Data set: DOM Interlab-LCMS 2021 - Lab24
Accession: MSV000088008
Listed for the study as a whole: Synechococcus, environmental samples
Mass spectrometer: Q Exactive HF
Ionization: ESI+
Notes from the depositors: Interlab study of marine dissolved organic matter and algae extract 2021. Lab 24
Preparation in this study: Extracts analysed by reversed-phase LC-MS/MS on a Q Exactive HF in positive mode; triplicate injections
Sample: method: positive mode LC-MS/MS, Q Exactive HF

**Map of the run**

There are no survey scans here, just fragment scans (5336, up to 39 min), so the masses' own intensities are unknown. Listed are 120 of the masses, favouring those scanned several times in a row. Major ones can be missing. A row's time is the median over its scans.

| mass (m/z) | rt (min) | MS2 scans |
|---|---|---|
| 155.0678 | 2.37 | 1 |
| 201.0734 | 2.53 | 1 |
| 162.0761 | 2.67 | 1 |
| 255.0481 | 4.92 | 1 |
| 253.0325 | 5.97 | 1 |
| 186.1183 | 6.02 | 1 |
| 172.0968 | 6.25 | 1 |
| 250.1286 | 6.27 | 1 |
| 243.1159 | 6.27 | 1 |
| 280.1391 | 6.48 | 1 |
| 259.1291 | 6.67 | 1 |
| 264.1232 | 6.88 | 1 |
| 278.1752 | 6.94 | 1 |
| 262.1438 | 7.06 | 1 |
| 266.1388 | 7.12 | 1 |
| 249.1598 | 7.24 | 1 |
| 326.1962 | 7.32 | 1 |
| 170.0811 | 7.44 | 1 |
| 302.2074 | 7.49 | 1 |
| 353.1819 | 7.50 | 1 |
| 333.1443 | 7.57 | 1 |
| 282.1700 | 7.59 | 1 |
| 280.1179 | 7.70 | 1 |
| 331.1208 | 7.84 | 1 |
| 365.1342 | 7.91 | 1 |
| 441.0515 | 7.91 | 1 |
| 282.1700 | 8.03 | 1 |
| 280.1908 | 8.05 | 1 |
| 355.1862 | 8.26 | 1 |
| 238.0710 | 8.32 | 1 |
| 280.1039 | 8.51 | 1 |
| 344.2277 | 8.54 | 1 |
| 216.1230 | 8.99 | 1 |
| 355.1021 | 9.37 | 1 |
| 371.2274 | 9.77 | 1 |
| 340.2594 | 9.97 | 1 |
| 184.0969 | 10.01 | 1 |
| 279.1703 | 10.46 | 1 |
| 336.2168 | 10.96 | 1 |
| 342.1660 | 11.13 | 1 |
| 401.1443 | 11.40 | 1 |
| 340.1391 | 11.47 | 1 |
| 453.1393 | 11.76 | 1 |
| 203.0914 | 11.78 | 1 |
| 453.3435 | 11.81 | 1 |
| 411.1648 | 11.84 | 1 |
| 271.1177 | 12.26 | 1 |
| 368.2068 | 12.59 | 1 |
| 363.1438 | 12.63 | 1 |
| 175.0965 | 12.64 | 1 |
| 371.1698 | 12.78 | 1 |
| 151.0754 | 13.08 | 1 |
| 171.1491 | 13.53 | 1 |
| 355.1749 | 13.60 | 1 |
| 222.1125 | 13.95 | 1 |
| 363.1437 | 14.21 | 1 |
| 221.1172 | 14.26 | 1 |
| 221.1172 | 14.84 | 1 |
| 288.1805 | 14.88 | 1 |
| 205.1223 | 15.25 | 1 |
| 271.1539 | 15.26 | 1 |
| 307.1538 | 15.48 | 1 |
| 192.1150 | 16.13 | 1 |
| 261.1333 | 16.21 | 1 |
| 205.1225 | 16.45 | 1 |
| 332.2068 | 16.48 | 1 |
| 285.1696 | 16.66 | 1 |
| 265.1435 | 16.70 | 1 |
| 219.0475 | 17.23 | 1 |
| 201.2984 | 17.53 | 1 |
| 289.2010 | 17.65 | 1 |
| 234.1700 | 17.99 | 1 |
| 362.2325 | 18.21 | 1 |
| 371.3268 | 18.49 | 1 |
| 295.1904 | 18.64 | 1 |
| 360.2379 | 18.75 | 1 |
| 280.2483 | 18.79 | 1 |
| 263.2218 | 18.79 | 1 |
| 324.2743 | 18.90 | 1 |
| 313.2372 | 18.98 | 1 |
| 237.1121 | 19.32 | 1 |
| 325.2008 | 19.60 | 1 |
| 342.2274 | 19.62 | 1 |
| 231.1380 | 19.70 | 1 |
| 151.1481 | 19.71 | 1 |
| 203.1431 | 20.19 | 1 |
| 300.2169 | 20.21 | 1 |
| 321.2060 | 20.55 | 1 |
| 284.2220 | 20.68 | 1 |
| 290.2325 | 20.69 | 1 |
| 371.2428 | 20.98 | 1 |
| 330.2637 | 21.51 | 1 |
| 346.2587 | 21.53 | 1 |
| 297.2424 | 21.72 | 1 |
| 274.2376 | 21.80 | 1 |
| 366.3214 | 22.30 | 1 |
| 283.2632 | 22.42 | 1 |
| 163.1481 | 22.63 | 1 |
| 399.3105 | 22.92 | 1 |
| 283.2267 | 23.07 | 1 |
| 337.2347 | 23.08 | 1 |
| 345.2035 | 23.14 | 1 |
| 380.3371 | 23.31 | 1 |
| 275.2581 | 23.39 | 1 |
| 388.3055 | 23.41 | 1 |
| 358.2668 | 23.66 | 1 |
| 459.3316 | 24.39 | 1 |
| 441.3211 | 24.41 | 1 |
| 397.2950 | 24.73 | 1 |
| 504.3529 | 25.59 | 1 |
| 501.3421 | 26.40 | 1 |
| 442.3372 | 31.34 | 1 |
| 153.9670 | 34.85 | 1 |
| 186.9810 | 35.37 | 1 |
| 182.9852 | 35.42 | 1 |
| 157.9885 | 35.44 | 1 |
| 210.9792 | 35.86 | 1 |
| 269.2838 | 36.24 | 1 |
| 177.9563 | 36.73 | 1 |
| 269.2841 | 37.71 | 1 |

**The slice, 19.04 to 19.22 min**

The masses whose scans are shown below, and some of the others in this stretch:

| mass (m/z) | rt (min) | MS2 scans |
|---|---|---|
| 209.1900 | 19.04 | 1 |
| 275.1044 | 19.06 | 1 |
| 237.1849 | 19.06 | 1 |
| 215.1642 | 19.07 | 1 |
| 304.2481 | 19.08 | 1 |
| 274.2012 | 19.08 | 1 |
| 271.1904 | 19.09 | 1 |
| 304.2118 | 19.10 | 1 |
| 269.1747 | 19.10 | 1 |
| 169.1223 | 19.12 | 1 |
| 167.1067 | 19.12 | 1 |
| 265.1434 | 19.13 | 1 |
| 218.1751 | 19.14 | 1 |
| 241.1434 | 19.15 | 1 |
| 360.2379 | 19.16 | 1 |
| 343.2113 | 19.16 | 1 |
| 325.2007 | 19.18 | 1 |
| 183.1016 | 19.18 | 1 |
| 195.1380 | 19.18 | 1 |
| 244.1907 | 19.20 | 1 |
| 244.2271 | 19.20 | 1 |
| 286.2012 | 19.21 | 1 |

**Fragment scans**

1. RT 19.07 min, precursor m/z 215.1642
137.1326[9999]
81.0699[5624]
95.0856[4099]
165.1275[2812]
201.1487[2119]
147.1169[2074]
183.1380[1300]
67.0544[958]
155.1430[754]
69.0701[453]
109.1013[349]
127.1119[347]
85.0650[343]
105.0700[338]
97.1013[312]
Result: Composition C12H23O3+; not identified further.
Peak formulas, by exact mass:
- 201.1487 C11H21O3+
- 183.1380 C11H19O2+
- 165.1275 C11H17O+
- 155.1430 C10H19O+
- 147.1169 C11H15+
- 137.1326 C10H17+
- 95.0856 C7H11+
- 81.0699 C6H9+
- 69.0701 C5H9+
- 67.0544 C5H7+

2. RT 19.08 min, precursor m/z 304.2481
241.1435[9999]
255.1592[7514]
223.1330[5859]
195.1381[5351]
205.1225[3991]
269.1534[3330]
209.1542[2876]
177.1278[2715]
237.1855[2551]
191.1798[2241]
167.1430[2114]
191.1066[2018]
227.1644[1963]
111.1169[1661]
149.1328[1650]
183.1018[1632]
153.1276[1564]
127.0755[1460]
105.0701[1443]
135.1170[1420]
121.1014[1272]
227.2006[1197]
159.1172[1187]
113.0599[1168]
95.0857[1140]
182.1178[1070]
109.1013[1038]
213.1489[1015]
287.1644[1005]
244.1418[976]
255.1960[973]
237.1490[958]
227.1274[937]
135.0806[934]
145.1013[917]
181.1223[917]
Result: Low-mass fragments fit 111.1169 C8H15+, 95.0857 C7H11+.

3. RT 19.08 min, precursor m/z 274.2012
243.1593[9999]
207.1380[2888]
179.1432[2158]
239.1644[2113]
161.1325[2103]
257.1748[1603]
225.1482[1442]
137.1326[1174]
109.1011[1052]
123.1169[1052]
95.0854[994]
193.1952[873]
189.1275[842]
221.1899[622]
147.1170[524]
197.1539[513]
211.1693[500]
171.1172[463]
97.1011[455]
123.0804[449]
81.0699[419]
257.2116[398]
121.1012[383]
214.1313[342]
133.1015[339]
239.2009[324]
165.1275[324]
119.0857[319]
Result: Composition C14H28NO4+; not identified further.
Peak formulas, by exact mass:
- 257.1748 C14H25O4+
- 243.1593 C13H23O4+
- 239.1644 C14H23O3+
- 225.1482 C13H21O3+
- 211.1693 C13H23O2+
- 207.1380 C13H19O2+
- 197.1539 C12H21O2+
- 189.1275 C13H17O+
- 179.1432 C12H19O+
- 171.1172 C13H15+
- 161.1325 C12H17+
- 147.1170 C11H15+
- 137.1326 C10H17+
- 123.1169 C9H15+
- 123.0804 C8H11O+
- 109.1011 C8H13+
- 97.1011 C7H13+
- 95.0854 C7H11+
- 81.0699 C6H9+

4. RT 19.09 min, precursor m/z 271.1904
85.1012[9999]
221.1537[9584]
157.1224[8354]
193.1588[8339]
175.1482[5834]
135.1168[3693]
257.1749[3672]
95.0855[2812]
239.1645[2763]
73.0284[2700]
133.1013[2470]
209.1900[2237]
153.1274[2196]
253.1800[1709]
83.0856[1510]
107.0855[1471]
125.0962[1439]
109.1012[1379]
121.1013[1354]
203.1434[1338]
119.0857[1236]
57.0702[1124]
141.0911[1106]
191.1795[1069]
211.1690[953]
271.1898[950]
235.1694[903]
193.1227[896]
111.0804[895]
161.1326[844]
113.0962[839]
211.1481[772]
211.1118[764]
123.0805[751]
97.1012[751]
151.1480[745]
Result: Composition C15H27O4+; not identified further.
Peak formulas, by exact mass:
- 271.1898 C15H27O4+ precursor
- 257.1749 C14H25O4+
- 253.1800 C15H25O3+
- 239.1645 C14H23O3+
- 235.1694 C15H23O2+
- 221.1537 C14H21O2+
- 211.1690 C13H23O2+
- 209.1900 C14H25O+
- 203.1434 C14H19O+
- 193.1588 C13H21O+
- 193.1227 C12H17O2+
- 191.1795 C14H23+
- 175.1482 C13H19+
- 161.1326 C12H17+
- 157.1224 C9H17O2+
- 153.1274 C10H17O+
- 151.1480 C11H19+
- 141.0911 C8H13O2+
- 135.1168 C10H15+
- 133.1013 C10H13+
- 125.0962 C8H13O+
- 123.0805 C8H11O+
- 121.1013 C9H13+
- 119.0857 C9H11+
- 113.0962 C7H13O+
- 111.0804 C7H11O+
- 109.1012 C8H13+
- 107.0855 C8H11+
- 97.1012 C7H13+
- 95.0855 C7H11+
- 85.1012 C6H13+
- 83.0856 C6H11+
- 73.0284 C3H5O2+
- 57.0702 C4H9+

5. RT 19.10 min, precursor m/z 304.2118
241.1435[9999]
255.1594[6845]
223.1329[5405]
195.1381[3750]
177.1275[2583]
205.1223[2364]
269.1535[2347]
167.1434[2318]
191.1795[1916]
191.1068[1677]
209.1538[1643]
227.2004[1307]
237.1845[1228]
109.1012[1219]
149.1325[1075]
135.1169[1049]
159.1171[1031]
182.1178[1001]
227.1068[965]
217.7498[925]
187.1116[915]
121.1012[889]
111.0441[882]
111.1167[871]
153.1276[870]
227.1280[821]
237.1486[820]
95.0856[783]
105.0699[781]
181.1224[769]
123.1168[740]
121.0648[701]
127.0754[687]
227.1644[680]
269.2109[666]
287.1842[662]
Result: Composition C15H30NO5+; not identified further.
Peak formulas, by exact mass:
- 255.1594 C14H23O4+
- 241.1435 C13H21O4+
- 237.1486 C14H21O3+
- 227.2004 C14H27O2+
- 227.1644 C13H23O3+
- 227.1280 C12H19O4+
- 223.1329 C13H19O3+
- 209.1538 C13H21O2+
- 205.1223 C13H17O2+
- 195.1381 C12H19O2+
- 191.1795 C14H23+
- 191.1068 C12H15O2+
- 187.1116 C13H15O+
- 177.1275 C12H17O+
- 167.1434 C11H19O+
- 159.1171 C12H15+
- 153.1276 C10H17O+
- 149.1325 C11H17+
- 135.1169 C10H15+
- 127.0754 C7H11O2+
- 123.1168 C9H15+
- 121.1012 C9H13+
- 121.0648 C8H9O+
- 111.1167 C8H15+
- 111.0441 C6H7O2+
- 109.1012 C8H13+
- 105.0699 C8H9+
- 95.0856 C7H11+

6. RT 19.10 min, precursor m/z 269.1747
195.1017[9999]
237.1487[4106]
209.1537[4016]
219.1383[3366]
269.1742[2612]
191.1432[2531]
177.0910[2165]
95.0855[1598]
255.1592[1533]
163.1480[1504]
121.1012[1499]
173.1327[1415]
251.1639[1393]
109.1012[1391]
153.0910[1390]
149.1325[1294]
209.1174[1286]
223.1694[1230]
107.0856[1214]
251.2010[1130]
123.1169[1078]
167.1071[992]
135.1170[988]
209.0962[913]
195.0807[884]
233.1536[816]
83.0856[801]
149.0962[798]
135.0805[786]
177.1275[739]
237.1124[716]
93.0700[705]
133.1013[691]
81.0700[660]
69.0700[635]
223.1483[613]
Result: Composition C15H25O4+; not identified further.
Peak formulas, by exact mass:
- 269.1742 C15H25O4+ precursor
- 255.1592 C14H23O4+
- 251.1639 C15H23O3+
- 237.1487 C14H21O3+
- 233.1536 C15H21O2+
- 223.1694 C14H23O2+
- 219.1383 C14H19O2+
- 209.1537 C13H21O2+
- 209.1174 C12H17O3+
- 195.1017 C11H15O3+
- 191.1432 C13H19O+
- 177.1275 C12H17O+
- 173.1327 C13H17+
- 167.1071 C10H15O2+
- 163.1480 C12H19+
- 153.0910 C9H13O2+
- 149.1325 C11H17+
- 149.0962 C10H13O+
- 135.1170 C10H15+
- 135.0805 C9H11O+
- 133.1013 C10H13+
- 123.1169 C9H15+
- 121.1012 C9H13+
- 109.1012 C8H13+
- 107.0856 C8H11+
- 95.0855 C7H11+
- 93.0700 C7H9+
- 83.0856 C6H11+
- 81.0700 C6H9+
- 69.0700 C5H9+

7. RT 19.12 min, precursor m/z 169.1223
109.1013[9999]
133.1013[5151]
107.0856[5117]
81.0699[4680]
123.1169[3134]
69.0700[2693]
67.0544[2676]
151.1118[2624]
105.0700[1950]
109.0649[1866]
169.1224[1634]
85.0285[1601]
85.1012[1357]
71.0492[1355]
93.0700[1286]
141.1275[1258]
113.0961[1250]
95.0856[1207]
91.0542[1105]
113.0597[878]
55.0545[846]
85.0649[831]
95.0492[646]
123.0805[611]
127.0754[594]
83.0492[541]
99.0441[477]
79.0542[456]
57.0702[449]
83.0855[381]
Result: Composition C10H17O2+; not identified further.
Peak formulas, by exact mass:
- 169.1224 C10H17O2+ precursor
- 151.1118 C10H15O+
- 141.1275 C9H17O+
- 133.1013 C10H13+
- 127.0754 C7H11O2+
- 123.1169 C9H15+
- 123.0805 C8H11O+
- 113.0961 C7H13O+
- 113.0597 C6H9O2+
- 109.1013 C8H13+
- 109.0649 C7H9O+
- 107.0856 C8H11+
- 105.0700 C8H9+
- 99.0441 C5H7O2+
- 95.0856 C7H11+
- 95.0492 C6H7O+
- 93.0700 C7H9+
- 91.0542 C7H7+
- 85.1012 C6H13+
- 85.0649 C5H9O+
- 85.0285 C4H5O2+
- 83.0492 C5H7O+
- 81.0699 C6H9+
- 79.0542 C6H7+
- 71.0492 C4H7O+
- 69.0700 C5H9+
- 67.0544 C5H7+
- 57.0702 C4H9+
- 55.0545 C4H7+

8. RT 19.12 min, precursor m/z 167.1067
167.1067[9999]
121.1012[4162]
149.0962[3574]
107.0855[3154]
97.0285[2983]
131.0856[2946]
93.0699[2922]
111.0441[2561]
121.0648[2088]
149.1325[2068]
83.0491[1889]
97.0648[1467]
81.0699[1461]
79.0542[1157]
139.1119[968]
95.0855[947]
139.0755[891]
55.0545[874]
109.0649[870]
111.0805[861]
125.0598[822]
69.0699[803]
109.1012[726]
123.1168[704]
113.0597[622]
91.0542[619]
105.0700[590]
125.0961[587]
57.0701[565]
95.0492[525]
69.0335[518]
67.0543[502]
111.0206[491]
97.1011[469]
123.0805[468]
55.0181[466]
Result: Composition C10H15O2+; not identified further.
Peak formulas, by exact mass:
- 167.1067 C10H15O2+ precursor
- 149.0962 C10H13O+
- 139.1119 C9H15O+
- 139.0755 C8H11O2+
- 131.0856 C10H11+
- 125.0961 C8H13O+
- 125.0598 C7H9O2+
- 123.1168 C9H15+
- 123.0805 C8H11O+
- 121.1012 C9H13+
- 121.0648 C8H9O+
- 113.0597 C6H9O2+
- 111.0805 C7H11O+
- 111.0441 C6H7O2+
- 109.1012 C8H13+
- 109.0649 C7H9O+
- 107.0855 C8H11+
- 105.0700 C8H9+
- 97.1011 C7H13+
- 97.0648 C6H9O+
- 97.0285 C5H5O2+
- 95.0855 C7H11+
- 95.0492 C6H7O+
- 93.0699 C7H9+
- 91.0542 C7H7+
- 83.0491 C5H7O+
- 81.0699 C6H9+
- 79.0542 C6H7+
- 69.0699 C5H9+
- 69.0335 C4H5O+
- 67.0543 C5H7+
- 57.0701 C4H9+
- 55.0545 C4H7+
- 55.0181 C3H3O+

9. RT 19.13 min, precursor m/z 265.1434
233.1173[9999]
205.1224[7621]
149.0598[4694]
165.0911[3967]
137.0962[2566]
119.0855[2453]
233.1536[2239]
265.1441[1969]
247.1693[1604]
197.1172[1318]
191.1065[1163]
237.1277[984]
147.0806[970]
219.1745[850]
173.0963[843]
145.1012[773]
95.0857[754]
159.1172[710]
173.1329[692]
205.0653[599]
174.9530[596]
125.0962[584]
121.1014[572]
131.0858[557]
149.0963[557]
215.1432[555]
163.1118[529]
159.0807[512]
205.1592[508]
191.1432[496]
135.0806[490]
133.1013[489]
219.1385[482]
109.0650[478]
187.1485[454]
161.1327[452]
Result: Composition C15H21O4+; not identified further.
Peak formulas, by exact mass:
- 265.1441 C15H21O4+ precursor
- 233.1173 C14H17O3+
- 219.1385 C14H19O2+
- 205.1224 C13H17O2+
- 197.1172 C11H17O3+
- 191.1432 C13H19O+
- 191.1065 C12H15O2+
- 187.1485 C14H19+
- 173.1329 C13H17+
- 173.0963 C12H13O+
- 165.0911 C10H13O2+
- 163.1118 C11H15O+
- 161.1327 C12H17+
- 159.1172 C12H15+
- 159.0807 C11H11O+
- 149.0963 C10H13O+
- 149.0598 C9H9O2+
- 147.0806 C10H11O+
- 145.1012 C11H13+
- 137.0962 C9H13O+
- 135.0806 C9H11O+
- 133.1013 C10H13+
- 131.0858 C10H11+
- 125.0962 C8H13O+
- 121.1014 C9H13+
- 119.0855 C9H11+
- 109.0650 C7H9O+
- 95.0857 C7H11+

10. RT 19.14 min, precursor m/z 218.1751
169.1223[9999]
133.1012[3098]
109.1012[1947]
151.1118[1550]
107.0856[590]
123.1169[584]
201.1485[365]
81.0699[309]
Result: Composition C11H24NO3+; not identified further.
Peak formulas, by exact mass:
- 169.1223 C10H17O2+
- 151.1118 C10H15O+
- 133.1012 C10H13+
- 123.1169 C9H15+
- 109.1012 C8H13+
- 107.0856 C8H11+

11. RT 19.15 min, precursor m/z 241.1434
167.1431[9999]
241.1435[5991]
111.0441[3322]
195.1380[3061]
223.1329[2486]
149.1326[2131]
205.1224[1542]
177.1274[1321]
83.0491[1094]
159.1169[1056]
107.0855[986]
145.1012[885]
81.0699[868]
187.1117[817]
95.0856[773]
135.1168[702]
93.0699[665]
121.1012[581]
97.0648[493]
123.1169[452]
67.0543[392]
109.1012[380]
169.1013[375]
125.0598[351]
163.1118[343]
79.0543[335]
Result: Composition C13H21O4+; not identified further.
Peak formulas, by exact mass:
- 241.1435 C13H21O4+ precursor
- 223.1329 C13H19O3+
- 205.1224 C13H17O2+
- 195.1380 C12H19O2+
- 187.1117 C13H15O+
- 177.1274 C12H17O+
- 167.1431 C11H19O+
- 159.1169 C12H15+
- 149.1326 C11H17+
- 145.1012 C11H13+
- 135.1168 C10H15+
- 123.1169 C9H15+
- 121.1012 C9H13+
- 111.0441 C6H7O2+
- 107.0855 C8H11+
- 97.0648 C6H9O+
- 95.0856 C7H11+
- 93.0699 C7H9+
- 83.0491 C5H7O+
- 81.0699 C6H9+

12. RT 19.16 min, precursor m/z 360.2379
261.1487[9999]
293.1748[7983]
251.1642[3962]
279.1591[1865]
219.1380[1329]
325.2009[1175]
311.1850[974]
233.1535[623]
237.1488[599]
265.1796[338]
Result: Composition C18H34NO6+; not identified further.
Peak formulas, by exact mass:
- 325.2009 C18H29O5+
- 311.1850 C17H27O5+
- 293.1748 C17H25O4+
- 279.1591 C16H23O4+
- 261.1487 C16H21O3+
- 251.1642 C15H23O3+
- 233.1535 C15H21O2+

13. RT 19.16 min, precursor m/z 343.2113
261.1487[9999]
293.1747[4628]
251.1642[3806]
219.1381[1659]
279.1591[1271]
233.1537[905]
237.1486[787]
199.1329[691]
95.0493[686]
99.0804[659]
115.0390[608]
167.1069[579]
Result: C18H31O6+; most likely C18H30O6 as [M+H]+. No structure assigned.
Peak formulas, by exact mass:
- 293.1747 C17H25O4+
- 279.1591 C16H23O4+
- 261.1487 C16H21O3+
- 251.1642 C15H23O3+
- 237.1486 C14H21O3+
- 233.1537 C15H21O2+
- 199.1329 C11H19O3+
- 167.1069 C10H15O2+
- 115.0390 C5H7O3+
- 99.0804 C6H11O+
- 95.0493 C6H7O+

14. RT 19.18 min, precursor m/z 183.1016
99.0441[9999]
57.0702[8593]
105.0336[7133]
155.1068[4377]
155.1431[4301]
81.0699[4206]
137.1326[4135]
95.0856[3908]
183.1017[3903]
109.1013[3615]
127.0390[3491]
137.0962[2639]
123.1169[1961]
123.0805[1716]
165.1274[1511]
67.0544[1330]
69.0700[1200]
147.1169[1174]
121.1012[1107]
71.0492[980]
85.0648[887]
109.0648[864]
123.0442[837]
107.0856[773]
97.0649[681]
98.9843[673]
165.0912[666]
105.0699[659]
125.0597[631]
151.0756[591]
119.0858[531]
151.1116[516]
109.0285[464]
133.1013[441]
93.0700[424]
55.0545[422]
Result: Composition C10H15O3+; not identified further.
Peak formulas, by exact mass:
- 183.1017 C10H15O3+ precursor
- 165.0912 C10H13O2+
- 155.1068 C9H15O2+
- 151.0756 C9H11O2+
- 137.0962 C9H13O+
- 127.0390 C6H7O3+
- 125.0597 C7H9O2+
- 123.0805 C8H11O+
- 123.0442 C7H7O2+
- 121.1012 C9H13+
- 119.0858 C9H11+
- 109.1013 C8H13+
- 109.0648 C7H9O+
- 109.0285 C6H5O2+
- 107.0856 C8H11+
- 105.0699 C8H9+
- 105.0336 C7H5O+
- 99.0441 C5H7O2+
- 97.0649 C6H9O+
- 95.0856 C7H11+
- 93.0700 C7H9+
- 85.0648 C5H9O+
- 81.0699 C6H9+
- 71.0492 C4H7O+
- 69.0700 C5H9+
- 67.0544 C5H7+
- 57.0702 C4H9+
- 55.0545 C4H7+

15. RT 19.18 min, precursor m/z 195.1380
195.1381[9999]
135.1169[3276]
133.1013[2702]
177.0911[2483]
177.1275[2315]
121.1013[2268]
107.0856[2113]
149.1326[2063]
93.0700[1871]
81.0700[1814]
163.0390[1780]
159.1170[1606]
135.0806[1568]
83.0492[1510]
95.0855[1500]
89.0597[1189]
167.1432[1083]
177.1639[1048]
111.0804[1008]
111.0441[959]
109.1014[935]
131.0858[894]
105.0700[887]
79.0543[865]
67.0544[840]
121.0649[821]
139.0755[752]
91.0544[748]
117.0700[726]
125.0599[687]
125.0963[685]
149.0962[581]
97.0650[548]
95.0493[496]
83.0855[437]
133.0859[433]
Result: Composition C12H19O2+; not identified further.
Peak formulas, by exact mass:
- 195.1381 C12H19O2+ precursor
- 177.1275 C12H17O+
- 167.1432 C11H19O+
- 159.1170 C12H15+
- 149.1326 C11H17+
- 149.0962 C10H13O+
- 139.0755 C8H11O2+
- 135.1169 C10H15+
- 135.0806 C9H11O+
- 133.1013 C10H13+
- 131.0858 C10H11+
- 125.0963 C8H13O+
- 125.0599 C7H9O2+
- 121.1013 C9H13+
- 121.0649 C8H9O+
- 117.0700 C9H9+
- 111.0804 C7H11O+
- 111.0441 C6H7O2+
- 109.1014 C8H13+
- 107.0856 C8H11+
- 105.0700 C8H9+
- 97.0650 C6H9O+
- 95.0855 C7H11+
- 95.0493 C6H7O+
- 93.0700 C7H9+
- 91.0544 C7H7+
- 83.0855 C6H11+
- 83.0492 C5H7O+
- 81.0700 C6H9+
- 79.0543 C6H7+
- 67.0544 C5H7+

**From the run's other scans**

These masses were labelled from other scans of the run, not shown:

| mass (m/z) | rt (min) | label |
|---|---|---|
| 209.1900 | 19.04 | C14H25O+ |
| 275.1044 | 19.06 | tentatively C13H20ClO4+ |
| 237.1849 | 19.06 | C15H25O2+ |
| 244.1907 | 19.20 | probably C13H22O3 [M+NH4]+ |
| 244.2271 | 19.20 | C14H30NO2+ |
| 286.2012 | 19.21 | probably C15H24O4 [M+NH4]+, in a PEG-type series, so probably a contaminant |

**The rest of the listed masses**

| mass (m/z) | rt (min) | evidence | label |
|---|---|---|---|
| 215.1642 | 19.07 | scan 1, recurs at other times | C12H23O3+ (perhaps background, or a peak's tail) |
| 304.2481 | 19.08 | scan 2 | unlabelled |
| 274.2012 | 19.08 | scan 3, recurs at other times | C14H28NO4+ (perhaps background, or a peak's tail) |
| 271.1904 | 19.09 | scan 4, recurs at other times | C15H27O4+ (perhaps background, or a peak's tail) |
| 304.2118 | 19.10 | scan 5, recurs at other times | C15H30NO5+ (perhaps background, or a peak's tail) |
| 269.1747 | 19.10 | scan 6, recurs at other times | C15H25O4+ (perhaps background, or a peak's tail) |
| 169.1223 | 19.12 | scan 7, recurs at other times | C10H17O2+ (perhaps background, or a peak's tail) |
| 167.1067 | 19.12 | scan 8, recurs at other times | C10H15O2+ (perhaps background, or a peak's tail) |
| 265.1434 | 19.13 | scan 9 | C15H21O4+ |
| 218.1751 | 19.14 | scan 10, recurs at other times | C11H24NO3+ (perhaps background, or a peak's tail) |
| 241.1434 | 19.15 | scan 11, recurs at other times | C13H21O4+ (perhaps background, or a peak's tail) |
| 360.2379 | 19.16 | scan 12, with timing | probably [M+NH4]+ of the molecule that gives 343.2113 (C18H30O6) |
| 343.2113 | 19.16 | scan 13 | probably C18H30O6 [M+H]+ |
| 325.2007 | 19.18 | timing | probably [M+H-H2O]+ of the molecule that gives 343.2113 (C18H30O6) |
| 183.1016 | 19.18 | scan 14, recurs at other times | C10H15O3+ (perhaps background, or a peak's tail) |
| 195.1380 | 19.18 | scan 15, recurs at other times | C12H19O2+ (perhaps background, or a peak's tail) |

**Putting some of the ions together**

- At 19.16 min, 3 masses probably come from one molecule, C18H30O6: 343.2113 [M+H]+, 360.2379 [M+NH4]+ and 325.2007 [M+H-H2O]+.